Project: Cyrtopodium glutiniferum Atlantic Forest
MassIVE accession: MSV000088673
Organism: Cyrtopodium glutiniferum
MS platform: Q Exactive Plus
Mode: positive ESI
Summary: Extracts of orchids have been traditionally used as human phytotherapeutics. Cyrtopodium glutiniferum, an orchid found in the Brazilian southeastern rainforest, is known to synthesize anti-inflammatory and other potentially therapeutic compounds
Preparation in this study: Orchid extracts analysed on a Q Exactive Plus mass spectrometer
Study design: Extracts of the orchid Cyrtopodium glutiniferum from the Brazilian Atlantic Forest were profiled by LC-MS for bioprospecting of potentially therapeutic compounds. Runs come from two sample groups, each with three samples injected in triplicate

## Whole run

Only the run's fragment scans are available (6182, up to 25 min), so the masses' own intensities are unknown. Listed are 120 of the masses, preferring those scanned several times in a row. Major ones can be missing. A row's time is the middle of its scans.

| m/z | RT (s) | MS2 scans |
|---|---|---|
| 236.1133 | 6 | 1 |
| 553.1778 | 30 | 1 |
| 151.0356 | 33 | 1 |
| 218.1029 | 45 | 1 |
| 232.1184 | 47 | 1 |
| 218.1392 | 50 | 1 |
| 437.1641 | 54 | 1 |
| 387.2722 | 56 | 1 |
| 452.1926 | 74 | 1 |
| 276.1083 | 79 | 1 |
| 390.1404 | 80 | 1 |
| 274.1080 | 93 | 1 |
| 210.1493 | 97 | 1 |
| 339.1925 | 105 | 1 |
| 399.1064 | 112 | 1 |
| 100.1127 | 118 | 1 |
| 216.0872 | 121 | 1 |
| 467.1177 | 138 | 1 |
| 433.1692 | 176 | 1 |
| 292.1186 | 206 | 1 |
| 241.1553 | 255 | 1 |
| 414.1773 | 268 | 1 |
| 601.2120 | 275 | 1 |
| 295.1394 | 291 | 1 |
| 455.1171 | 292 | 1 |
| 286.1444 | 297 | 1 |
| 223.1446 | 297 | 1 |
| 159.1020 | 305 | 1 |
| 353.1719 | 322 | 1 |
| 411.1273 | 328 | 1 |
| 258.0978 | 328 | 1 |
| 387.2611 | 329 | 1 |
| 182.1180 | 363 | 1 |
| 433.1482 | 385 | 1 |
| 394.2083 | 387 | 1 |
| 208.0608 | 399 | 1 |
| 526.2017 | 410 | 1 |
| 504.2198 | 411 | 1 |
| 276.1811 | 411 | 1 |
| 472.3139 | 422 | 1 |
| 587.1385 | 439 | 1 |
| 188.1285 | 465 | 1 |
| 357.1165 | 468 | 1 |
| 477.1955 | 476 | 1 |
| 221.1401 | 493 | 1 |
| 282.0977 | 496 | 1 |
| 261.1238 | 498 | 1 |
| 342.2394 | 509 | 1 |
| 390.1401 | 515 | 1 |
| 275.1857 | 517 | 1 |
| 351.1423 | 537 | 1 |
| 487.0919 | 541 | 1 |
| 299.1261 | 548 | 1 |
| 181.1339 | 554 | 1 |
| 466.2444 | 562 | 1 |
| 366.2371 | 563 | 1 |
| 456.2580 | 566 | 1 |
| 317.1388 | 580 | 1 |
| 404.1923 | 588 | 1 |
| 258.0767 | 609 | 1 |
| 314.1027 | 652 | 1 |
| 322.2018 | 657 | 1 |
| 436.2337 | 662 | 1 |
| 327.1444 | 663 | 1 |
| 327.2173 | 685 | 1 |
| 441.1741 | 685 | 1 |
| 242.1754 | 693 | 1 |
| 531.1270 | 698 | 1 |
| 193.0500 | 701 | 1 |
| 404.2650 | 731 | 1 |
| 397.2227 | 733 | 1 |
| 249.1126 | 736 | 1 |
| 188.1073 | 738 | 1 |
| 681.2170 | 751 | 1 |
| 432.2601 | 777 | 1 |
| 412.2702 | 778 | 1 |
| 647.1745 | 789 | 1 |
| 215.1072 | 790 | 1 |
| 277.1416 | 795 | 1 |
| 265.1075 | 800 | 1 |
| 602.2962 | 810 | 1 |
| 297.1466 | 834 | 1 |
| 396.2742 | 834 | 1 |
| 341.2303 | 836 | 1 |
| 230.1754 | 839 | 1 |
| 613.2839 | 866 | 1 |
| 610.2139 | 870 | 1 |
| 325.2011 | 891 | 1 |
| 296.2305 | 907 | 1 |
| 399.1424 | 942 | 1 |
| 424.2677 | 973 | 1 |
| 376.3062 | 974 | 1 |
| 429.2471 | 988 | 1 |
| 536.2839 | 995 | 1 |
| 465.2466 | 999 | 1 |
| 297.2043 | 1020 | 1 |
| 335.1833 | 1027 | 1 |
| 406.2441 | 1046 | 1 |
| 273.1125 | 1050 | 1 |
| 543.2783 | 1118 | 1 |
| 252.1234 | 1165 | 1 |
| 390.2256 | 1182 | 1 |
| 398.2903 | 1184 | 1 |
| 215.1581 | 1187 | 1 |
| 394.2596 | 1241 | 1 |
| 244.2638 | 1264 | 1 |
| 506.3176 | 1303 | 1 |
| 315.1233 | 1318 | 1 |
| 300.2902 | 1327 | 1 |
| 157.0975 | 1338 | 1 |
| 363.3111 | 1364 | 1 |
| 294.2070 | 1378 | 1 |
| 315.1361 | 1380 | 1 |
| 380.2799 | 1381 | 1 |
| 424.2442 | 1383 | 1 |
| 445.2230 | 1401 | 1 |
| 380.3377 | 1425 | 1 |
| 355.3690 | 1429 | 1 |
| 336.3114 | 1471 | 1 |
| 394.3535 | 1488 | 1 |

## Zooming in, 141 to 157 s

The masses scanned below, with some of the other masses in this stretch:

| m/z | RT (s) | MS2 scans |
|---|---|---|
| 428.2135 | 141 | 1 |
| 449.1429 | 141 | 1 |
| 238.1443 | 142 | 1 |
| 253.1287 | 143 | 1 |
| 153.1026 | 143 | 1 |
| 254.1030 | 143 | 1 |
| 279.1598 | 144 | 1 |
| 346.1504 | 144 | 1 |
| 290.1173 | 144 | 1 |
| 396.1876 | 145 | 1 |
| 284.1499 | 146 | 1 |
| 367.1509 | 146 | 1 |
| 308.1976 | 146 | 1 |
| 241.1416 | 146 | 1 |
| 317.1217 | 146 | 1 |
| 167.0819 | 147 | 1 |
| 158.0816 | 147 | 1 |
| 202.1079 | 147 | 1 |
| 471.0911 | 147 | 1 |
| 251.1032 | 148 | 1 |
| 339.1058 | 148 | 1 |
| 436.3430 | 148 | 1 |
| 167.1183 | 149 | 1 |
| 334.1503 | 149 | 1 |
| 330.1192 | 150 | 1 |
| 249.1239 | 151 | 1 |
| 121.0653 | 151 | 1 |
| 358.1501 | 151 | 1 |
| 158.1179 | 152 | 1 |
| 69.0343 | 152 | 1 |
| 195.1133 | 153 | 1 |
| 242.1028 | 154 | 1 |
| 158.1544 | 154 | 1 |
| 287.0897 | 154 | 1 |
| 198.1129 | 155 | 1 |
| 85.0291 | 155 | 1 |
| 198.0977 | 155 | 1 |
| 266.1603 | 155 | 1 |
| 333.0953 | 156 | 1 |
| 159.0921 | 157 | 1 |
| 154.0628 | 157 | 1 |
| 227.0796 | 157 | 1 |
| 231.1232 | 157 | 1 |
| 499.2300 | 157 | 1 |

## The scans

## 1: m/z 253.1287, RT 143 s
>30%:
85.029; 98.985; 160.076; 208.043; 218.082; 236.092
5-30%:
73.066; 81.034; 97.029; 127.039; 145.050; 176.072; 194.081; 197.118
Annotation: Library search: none. No formula scored well. Neutral losses: C6H12O6 to 73.066. Low-mass fragments fit 73.066 C4H9O+.

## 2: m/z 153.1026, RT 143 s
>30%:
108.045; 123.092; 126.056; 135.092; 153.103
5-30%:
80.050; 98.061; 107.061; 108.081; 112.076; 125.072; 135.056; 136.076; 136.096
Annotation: Ion C8H13N2O+, likely [M+H]+ of C8H12N2O; structure open.
Peak assignments:
m/z 80.050 C5H6N+
m/z 98.061 C5H8NO+
m/z 107.061 C6H7N2+
m/z 108.045 C6H6NO+
m/z 108.081 C7H10N+
m/z 112.076 C6H10NO+
m/z 123.092 C7H11N2+
m/z 125.072 C6H9N2O+
m/z 135.092 C8H11N2+
m/z 136.076 C8H10NO+
m/z 153.103 C8H13N2O+ (precursor)

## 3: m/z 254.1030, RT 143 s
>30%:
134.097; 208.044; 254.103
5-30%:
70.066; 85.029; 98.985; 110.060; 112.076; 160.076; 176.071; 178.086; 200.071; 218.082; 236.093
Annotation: Composition C12H16NO5+; not identified further.
Peak assignments:
m/z 70.066 C4H8N+
m/z 85.029 C4H5O2+
m/z 110.060 C6H8NO+
m/z 112.076 C6H10NO+
m/z 134.097 C9H12N+
m/z 160.076 C10H10NO+
m/z 176.071 C10H10NO2+
m/z 178.086 C10H12NO2+
m/z 200.071 C12H10NO2+
m/z 218.082 C12H12NO3+
m/z 236.093 C12H14NO4+
m/z 254.103 C12H16NO5+ (precursor)

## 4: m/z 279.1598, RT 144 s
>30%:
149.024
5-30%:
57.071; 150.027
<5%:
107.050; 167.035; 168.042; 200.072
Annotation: Ion C16H23O4+, likely [M+H]+ of C16H22O4; structure open. Likely class: Benzene and substituted derivatives.
Peak assignments:
m/z 57.071 C4H9+
m/z 149.024 C8H5O3+

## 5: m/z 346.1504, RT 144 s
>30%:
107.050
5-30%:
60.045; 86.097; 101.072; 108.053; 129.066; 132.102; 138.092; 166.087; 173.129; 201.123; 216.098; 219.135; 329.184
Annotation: Ion formula probably C15H24NO8+.
Peak assignments:
m/z 107.050 C7H7O+
m/z 166.087 C9H12NO2+

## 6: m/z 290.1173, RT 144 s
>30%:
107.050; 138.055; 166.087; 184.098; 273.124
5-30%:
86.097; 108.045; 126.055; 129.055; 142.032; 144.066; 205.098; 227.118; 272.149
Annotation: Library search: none. Tentative formulas, best first: C11H20N3O4S+, score 0.45. Low-mass fragments fit 166.087 C9H12NO2+, 138.055 C7H8NO2+, 126.055 C6H8NO2+, 108.045 C6H6NO+, 107.050 C7H7O+, 86.097 C5H12N+.

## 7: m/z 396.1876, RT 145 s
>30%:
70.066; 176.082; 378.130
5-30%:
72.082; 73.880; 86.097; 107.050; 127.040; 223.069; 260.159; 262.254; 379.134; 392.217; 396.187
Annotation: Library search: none. No formula scored well. Neutral losses: C12H20O10 to 72.082. Low-mass fragments fit 127.040 C6H7O3+, 107.050 C7H7O+, 86.097 C5H12N+, 70.066 C4H8N+. Commonly read as 86.097 (leucine or isoleucine immonium), 70.066 (proline immonium), though other structures fit.

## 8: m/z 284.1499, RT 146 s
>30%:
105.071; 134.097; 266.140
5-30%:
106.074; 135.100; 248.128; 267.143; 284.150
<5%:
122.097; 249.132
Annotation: Ion C14H22NO5+, likely [M+H]+ of C14H21NO5; structure open.
Peak assignments:
m/z 105.071 C8H9+
m/z 134.097 C9H12N+
m/z 248.128 C14H18NO3+
m/z 266.140 C14H20NO4+
m/z 284.150 C14H22NO5+ (precursor)
Structure candidates for C14H21NO5 [M+H]+, most likely first:
3,4,5,6-tetrahydroxy-2-(2-phenylethylamino)hexanal, O=CC(NCCc1ccccc1)C(O)C(O)C(O)CO: 0.11
OCC1OC(O)(CNCCc2ccccc2)C(O)C1O (in silico): 0.05
OC1COC(O)(CNCCc2ccccc2)C(O)C1O (in silico): 0.05
OCC1(O)OC(CNCCc2ccccc2)C(O)C1O: 0.03
other: 0.76

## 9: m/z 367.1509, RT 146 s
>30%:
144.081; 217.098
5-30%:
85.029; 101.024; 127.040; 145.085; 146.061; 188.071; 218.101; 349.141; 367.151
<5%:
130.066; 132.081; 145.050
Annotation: Ion C17H23N2O7+, likely [M+H]+ of C17H22N2O7; structure open.
Peak assignments:
m/z 85.029 C4H5O2+
m/z 101.024 C4H5O3+
m/z 127.040 C6H7O3+
m/z 132.081 C9H10N+
m/z 144.081 C10H10N+
m/z 145.050 C6H9O4+
m/z 146.061 C9H8NO+
m/z 188.071 C11H10NO2+
m/z 217.098 C12H13N2O2+
m/z 349.141 C17H21N2O6+
m/z 367.151 C17H23N2O7+ (precursor)

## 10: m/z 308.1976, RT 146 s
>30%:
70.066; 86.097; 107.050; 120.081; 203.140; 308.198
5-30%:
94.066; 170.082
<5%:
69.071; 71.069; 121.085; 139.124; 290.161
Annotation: Ion formula probably C16H26N3O3+.
Peak assignments:
m/z 70.066 C4H8N+
m/z 86.097 C5H12N+
m/z 94.066 C6H8N+
m/z 107.050 C7H7O+
m/z 120.081 C8H10N+
m/z 139.124 C8H15N2+
m/z 170.082 C8H12NO3+
m/z 203.140 C9H19N2O3+
m/z 308.198 C16H26N3O3+ (precursor)

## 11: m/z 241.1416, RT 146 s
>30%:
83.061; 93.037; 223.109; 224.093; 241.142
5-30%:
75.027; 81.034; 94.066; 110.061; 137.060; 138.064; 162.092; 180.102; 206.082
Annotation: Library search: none. No formula scored well. Low-mass fragments fit 94.066 C6H8N+, 83.061 C4H7N2+.

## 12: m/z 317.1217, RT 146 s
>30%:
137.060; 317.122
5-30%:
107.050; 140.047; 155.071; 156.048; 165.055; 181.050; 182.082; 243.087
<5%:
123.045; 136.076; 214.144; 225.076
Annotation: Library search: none. Tentative formulas, best first: C12H22NaO8+, score 0.10. Low-mass fragments fit 155.071 C8H11O3+, 136.076 C8H10NO+, 123.045 C7H7O2+, 107.050 C7H7O+.

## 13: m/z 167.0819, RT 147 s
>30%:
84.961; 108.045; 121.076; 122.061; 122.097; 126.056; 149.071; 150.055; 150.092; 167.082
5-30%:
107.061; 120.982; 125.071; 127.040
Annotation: Composition C8H11N2O2+; not identified further.
Peak assignments:
m/z 107.061 C6H7N2+
m/z 108.045 C6H6NO+
m/z 121.076 C7H9N2+
m/z 122.061 C7H8NO+
m/z 125.071 C6H9N2O+
m/z 126.056 C6H8NO2+
m/z 149.071 C8H9N2O+
m/z 150.055 C8H8NO2+
m/z 167.082 C8H11N2O2+ (precursor)

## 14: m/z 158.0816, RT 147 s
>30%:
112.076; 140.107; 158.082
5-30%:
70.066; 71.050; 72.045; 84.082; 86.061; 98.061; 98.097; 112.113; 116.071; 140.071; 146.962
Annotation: Ion C7H12NO3+, likely [M+H]+ of C7H11NO3; structure open.
Peak assignments:
m/z 70.066 C4H8N+
m/z 71.050 C4H7O+
m/z 72.045 C3H6NO+
m/z 84.082 C5H10N+
m/z 86.061 C4H8NO+
m/z 98.061 C5H8NO+
m/z 112.076 C6H10NO+
m/z 116.071 C5H10NO2+
m/z 140.071 C7H10NO2+
m/z 158.082 C7H12NO3+ (precursor)

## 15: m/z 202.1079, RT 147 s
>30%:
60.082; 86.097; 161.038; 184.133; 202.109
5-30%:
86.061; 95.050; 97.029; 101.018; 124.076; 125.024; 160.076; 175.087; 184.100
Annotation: Composition C9H16NO4+; not identified further.
Peak assignments:
m/z 60.082 C3H10N+
m/z 86.061 C4H8NO+
m/z 86.097 C5H12N+
m/z 95.050 C6H7O+
m/z 97.029 C5H5O2+
m/z 124.076 C7H10NO+
m/z 125.024 C6H5O3+
m/z 202.109 C9H16NO4+ (precursor)

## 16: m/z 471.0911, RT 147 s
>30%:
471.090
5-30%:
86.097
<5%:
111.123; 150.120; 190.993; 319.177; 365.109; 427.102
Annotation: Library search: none. No formula scored well. Neutral losses: CO2 to 427.102. Low-mass fragments fit 86.097 C5H12N+. Commonly read as 86.097 (leucine or isoleucine immonium), though other structures fit.

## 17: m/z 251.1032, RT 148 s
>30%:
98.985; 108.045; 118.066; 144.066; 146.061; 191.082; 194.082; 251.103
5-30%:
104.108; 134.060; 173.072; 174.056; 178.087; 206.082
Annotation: Ion formula probably C12H15N2O4+.
Peak assignments:
m/z 108.045 C6H6NO+
m/z 118.066 C8H8N+
m/z 134.060 C8H8NO+
m/z 144.066 C6H10NO3+
m/z 146.061 C9H8NO+
m/z 173.072 C10H9N2O+
m/z 174.056 C10H8NO2+
m/z 178.087 C10H12NO2+
m/z 191.082 C10H11N2O2+
m/z 194.082 C10H12NO3+
m/z 206.082 C11H12NO3+
m/z 251.103 C12H15N2O4+ (precursor)

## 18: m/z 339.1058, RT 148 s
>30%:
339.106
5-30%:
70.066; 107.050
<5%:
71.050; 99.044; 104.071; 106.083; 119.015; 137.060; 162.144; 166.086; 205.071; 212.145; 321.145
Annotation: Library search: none. No formula scored well. Low-mass fragments fit 107.050 C7H7O+, 104.071 C4H10NO2+, 99.044 C5H7O2+, 71.050 C4H7O+, 70.066 C4H8N+. Commonly read as 70.066 (proline immonium), though other structures fit.

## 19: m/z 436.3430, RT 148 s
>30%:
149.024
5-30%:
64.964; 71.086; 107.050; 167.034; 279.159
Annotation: Ion C26H46NO4+, likely [M+NH4]+ of C26H42O4; structure open.
Peak assignments:
m/z 71.086 C5H11+
m/z 107.050 C7H7O+
m/z 149.024 C8H5O3+
m/z 167.034 C8H7O4+
Structure candidates for C26H42O4 [M+NH4]+, most likely first:
Dinonyl phthalate, CCCCCCCCCOC(=O)c1ccccc1C(=O)OCCCCCCCCC: 0.11
Octyl decyl phthalate, CCCCCCCCCCOC(=O)c1ccccc1C(=O)OCCCCCCCC: 0.05
1-O-heptyl 2-O-undecyl benzene-1,2-dicarboxylate, CCCCCCCCCCCOC(=O)c1ccccc1C(=O)OCCCCCCC: 0.04
bis(2-ethylheptyl) benzene-1,2-dicarboxylate, CCCCCC(CC)COC(=O)c1ccccc1C(=O)OCC(CC)CCCCC: 0.03
other: 0.77

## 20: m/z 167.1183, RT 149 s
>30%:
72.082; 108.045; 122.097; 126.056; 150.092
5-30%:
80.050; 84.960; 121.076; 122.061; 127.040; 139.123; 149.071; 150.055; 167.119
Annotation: Ion C9H15N2O+, likely [M+H]+ of C9H14N2O; structure open.
Peak assignments:
m/z 72.082 C4H10N+
m/z 80.050 C5H6N+
m/z 108.045 C6H6NO+
m/z 121.076 C7H9N2+
m/z 122.061 C7H8NO+
m/z 122.097 C8H12N+
m/z 139.123 C8H15N2+
m/z 150.092 C9H12NO+
m/z 167.119 C9H15N2O+ (precursor)

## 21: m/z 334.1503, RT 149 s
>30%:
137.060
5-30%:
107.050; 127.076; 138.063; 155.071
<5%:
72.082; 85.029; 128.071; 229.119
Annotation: [M+NH4]+ of C14H20O8; probably 2-Hydroxy-4-(2-hydroxyethyl)phenyl-beta-D-glucopyranoside, OCCc1ccc(OC2OC(CO)C(O)C(O)C2O)c(O)c1 or a near isomer. Likely class: Organooxygen compounds.
Peak assignments:
m/z 107.050 C7H7O+
m/z 127.076 C7H11O2+
m/z 137.060 C8H9O2+
m/z 155.071 C8H11O3+
Structure candidates for C14H20O8 [M+NH4]+, most likely first:
2-Hydroxy-4-(2-hydroxyethyl)phenyl-beta-D-glucopyranoside, OCCc1ccc(OC2OC(CO)C(O)C(O)C2O)c(O)c1: 0.08
Hydroxytyrosol 1-O-glucoside, OCC1OC(OCCc2ccc(O)c(O)c2)C(O)C(O)C1O: 0.08
Cimidahurinine, OCCc1ccc(O)c(OC2OC(CO)C(O)C(O)C2O)c1: 0.05
other: 0.79

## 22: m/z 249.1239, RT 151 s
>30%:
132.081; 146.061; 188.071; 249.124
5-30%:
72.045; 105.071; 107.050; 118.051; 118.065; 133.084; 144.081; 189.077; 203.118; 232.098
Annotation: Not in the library, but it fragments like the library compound (CC(O)CNC(Cc1c[nH]c2ccccc12)C(=O)O) offset by -14.0157 = -CH2. Likely C13H16N2O3, observed as [M+H]+. Most simply one CH2 fewer (demethylated form or lower homolog), position undetermined. The scaffold is a hypothesis.
Peak assignments:
m/z 72.045 C3H6NO+
m/z 118.051 C4H8NO3+
m/z 118.065 C8H8N+
m/z 132.081 C9H10N+
m/z 144.081 C10H10N+
m/z 146.061 C9H8NO+
m/z 188.071 C11H10NO2+
m/z 203.118 C12H15N2O+
m/z 249.124 C13H17N2O3+ (precursor)

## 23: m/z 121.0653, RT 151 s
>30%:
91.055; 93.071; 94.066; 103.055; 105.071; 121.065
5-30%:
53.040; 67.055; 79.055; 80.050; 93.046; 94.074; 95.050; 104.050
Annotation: Composition C8H9O+; not identified further.
Peak assignments:
m/z 53.040 C4H5+
m/z 67.055 C5H7+
m/z 79.055 C6H7+
m/z 91.055 C7H7+
m/z 93.071 C7H9+
m/z 95.050 C6H7O+
m/z 103.055 C8H7+
m/z 121.065 C8H9O+ (precursor)

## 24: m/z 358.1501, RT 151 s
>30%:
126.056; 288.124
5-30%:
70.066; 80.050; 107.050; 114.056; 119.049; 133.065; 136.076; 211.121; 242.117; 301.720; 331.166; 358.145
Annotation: Ion formula probably C16H24NO8+.
Peak assignments:
m/z 70.066 C4H8N+
m/z 80.050 C5H6N+
m/z 107.050 C7H7O+
m/z 114.056 C5H8NO2+
m/z 119.049 C8H7O+
m/z 126.056 C6H8NO2+
m/z 133.065 C9H9O+
m/z 136.076 C8H10NO+
Structure candidates for C16H23NO8 [M+H]+, most likely first:
Bakankoside, C=CC1C(OC2OC(CO)C(O)C(O)C2O)OC=C2C(=O)NCCC21: 0.18
other: 0.82

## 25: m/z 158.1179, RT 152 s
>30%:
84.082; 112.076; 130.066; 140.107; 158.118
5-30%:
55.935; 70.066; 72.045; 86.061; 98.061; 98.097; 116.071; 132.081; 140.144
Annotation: Composition C8H16NO2+; not identified further.
Peak assignments:
m/z 70.066 C4H8N+
m/z 72.045 C3H6NO+
m/z 84.082 C5H10N+
m/z 86.061 C4H8NO+
m/z 98.061 C5H8NO+
m/z 98.097 C6H12N+
m/z 112.076 C6H10NO+
m/z 116.071 C5H10NO2+
m/z 140.107 C8H14NO+
m/z 158.118 C8H16NO2+ (precursor)

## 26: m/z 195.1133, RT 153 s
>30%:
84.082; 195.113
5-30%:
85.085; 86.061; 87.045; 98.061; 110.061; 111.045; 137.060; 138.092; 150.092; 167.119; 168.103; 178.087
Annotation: Composition C10H15N2O2+; not identified further.
Peak assignments:
m/z 84.082 C5H10N+
m/z 86.061 C4H8NO+
m/z 87.045 C4H7O2+
m/z 98.061 C5H8NO+
m/z 110.061 C6H8NO+
m/z 111.045 C6H7O2+
m/z 137.060 C8H9O2+
m/z 138.092 C8H12NO+
m/z 150.092 C9H12NO+
m/z 167.119 C9H15N2O+
m/z 168.103 C9H14NO2+
m/z 178.087 C10H12NO2+
m/z 195.113 C10H15N2O2+ (precursor)

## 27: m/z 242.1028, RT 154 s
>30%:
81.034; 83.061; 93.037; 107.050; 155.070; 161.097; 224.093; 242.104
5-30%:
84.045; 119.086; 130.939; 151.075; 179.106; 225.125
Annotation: Composition C11H16NO5+; not identified further.
Peak assignments:
m/z 81.034 C5H5O+
m/z 84.045 C4H6NO+
m/z 107.050 C7H7O+
m/z 119.086 C9H11+
m/z 151.075 C9H11O2+
m/z 155.070 C8H11O3+
m/z 224.093 C11H14NO4+
m/z 242.104 C11H16NO5+ (precursor)

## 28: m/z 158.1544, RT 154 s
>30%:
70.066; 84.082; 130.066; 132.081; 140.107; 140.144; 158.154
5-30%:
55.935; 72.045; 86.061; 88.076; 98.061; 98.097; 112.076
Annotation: Ion C9H20NO+, likely [M+H]+ of C9H19NO; structure open.

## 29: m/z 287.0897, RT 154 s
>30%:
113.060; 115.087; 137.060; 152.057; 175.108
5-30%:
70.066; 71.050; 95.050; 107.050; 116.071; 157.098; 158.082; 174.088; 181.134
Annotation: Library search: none. No formula scored well. Low-mass fragments fit 174.088 C6H12N3O3+, 158.082 C7H12NO3+, 157.098 C7H13N2O2+, 116.071 C5H10NO2+, 115.087 C5H11N2O+, 113.060 C6H9O2+, 107.050 C7H7O+, 95.050 C6H7O+, 71.050 C4H7O+, 70.066 C4H8N+. Commonly read as 70.066 (proline immonium), though other structures fit.

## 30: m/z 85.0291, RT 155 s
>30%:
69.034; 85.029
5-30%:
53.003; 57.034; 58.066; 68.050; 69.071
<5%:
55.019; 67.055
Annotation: Ion formula probably C4H5O2+.

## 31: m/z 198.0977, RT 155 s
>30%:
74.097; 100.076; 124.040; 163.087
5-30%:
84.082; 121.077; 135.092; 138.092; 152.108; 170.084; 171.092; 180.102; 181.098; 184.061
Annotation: Ion formula probably C6H16NO6+.

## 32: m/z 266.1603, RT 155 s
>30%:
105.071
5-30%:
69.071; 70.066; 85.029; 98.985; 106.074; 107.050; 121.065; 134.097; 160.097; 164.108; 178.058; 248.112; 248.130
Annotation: Ion formula probably C11H24NO6+.
Peak assignments:
m/z 69.071 C5H9+
m/z 85.029 C4H5O2+
m/z 105.071 C8H9+
m/z 107.050 C7H7O+
m/z 121.065 C8H9O+
m/z 160.097 C7H14NO3+
m/z 164.108 C10H14NO+

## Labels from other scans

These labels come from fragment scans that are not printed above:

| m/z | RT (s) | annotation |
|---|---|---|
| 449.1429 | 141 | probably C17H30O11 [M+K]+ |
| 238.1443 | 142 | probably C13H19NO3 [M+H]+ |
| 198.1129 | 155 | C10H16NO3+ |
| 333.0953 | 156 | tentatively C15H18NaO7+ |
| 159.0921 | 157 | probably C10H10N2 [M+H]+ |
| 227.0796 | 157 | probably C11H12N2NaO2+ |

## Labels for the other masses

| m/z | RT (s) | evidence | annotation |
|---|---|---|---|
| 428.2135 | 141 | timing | probably [M+NH4]+ of the molecule that gives 449.1429 (C17H30O11) |
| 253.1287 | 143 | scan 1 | unassigned |
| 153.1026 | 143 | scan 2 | probably C8H12N2O [M+H]+ |
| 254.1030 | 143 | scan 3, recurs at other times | C12H16NO5+ (perhaps background, or a peak's tail) |
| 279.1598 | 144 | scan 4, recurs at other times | probably C16H22O4 [M+H]+ (perhaps background, or a peak's tail) |
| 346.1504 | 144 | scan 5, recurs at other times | tentatively C15H24NO8+ (perhaps background, or a peak's tail) |
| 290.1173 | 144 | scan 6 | unassigned |
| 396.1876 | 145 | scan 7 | unassigned |
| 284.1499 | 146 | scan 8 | probably C14H21NO5 [M+H]+ |
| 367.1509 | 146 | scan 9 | probably C17H22N2O7 [M+H]+ |
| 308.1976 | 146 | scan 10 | tentatively C16H26N3O3+ |
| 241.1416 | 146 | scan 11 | unassigned |
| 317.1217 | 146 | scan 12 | unassigned |
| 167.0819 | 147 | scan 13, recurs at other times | C8H11N2O2+ (perhaps background, or a peak's tail) |
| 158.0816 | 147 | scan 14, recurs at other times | probably C7H11NO3 [M+H]+ (perhaps background, or a peak's tail) |
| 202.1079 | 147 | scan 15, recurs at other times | C9H16NO4+ (perhaps background, or a peak's tail) |
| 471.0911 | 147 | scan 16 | unassigned |
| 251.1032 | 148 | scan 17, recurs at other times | tentatively C12H15N2O4+ (perhaps background, or a peak's tail) |
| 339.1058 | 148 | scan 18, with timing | probably [M+Na]+ of the molecule that gives 334.1503 (C14H20O8) |
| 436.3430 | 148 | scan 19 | probably C26H42O4 [M+NH4]+ |
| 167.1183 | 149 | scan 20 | probably C9H14N2O [M+H]+ |
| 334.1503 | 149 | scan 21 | likely 2-Hydroxy-4-(2-hydroxyethyl)phenyl-beta-D-glucopyranoside or an isomer, C14H20O8 [M+NH4]+ |
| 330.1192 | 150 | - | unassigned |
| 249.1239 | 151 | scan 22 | probably C13H16N2O3 [M+H]+ |
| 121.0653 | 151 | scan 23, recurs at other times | C8H9O+ (perhaps background, or a peak's tail) |
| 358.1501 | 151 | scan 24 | tentatively C16H24NO8+ |
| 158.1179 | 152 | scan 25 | C8H16NO2+ |
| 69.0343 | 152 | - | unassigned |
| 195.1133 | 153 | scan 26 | C10H15N2O2+ |
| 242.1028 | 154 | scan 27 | C11H16NO5+ |
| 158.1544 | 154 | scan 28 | probably C9H19NO [M+H]+ |
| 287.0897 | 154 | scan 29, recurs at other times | unassigned (perhaps background, or a peak's tail) |
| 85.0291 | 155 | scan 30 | tentatively C4H5O2+ |
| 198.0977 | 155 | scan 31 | tentatively C6H16NO6+ |
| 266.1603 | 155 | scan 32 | tentatively C11H24NO6+ |
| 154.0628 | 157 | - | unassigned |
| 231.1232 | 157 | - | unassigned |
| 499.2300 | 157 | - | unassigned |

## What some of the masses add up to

- At 141 s, 2 masses probably come from one molecule, C17H30O11: 449.1429 [M+K]+ and 428.2135 [M+NH4]+.
- At 149 s, 2 masses probably come from one molecule, likely 2-Hydroxy-4-(2-hydroxyethyl)phenyl-beta-D-glucopyranoside or an isomer (C14H20O8): 334.1503 [M+NH4]+ and 339.1058 [M+Na]+.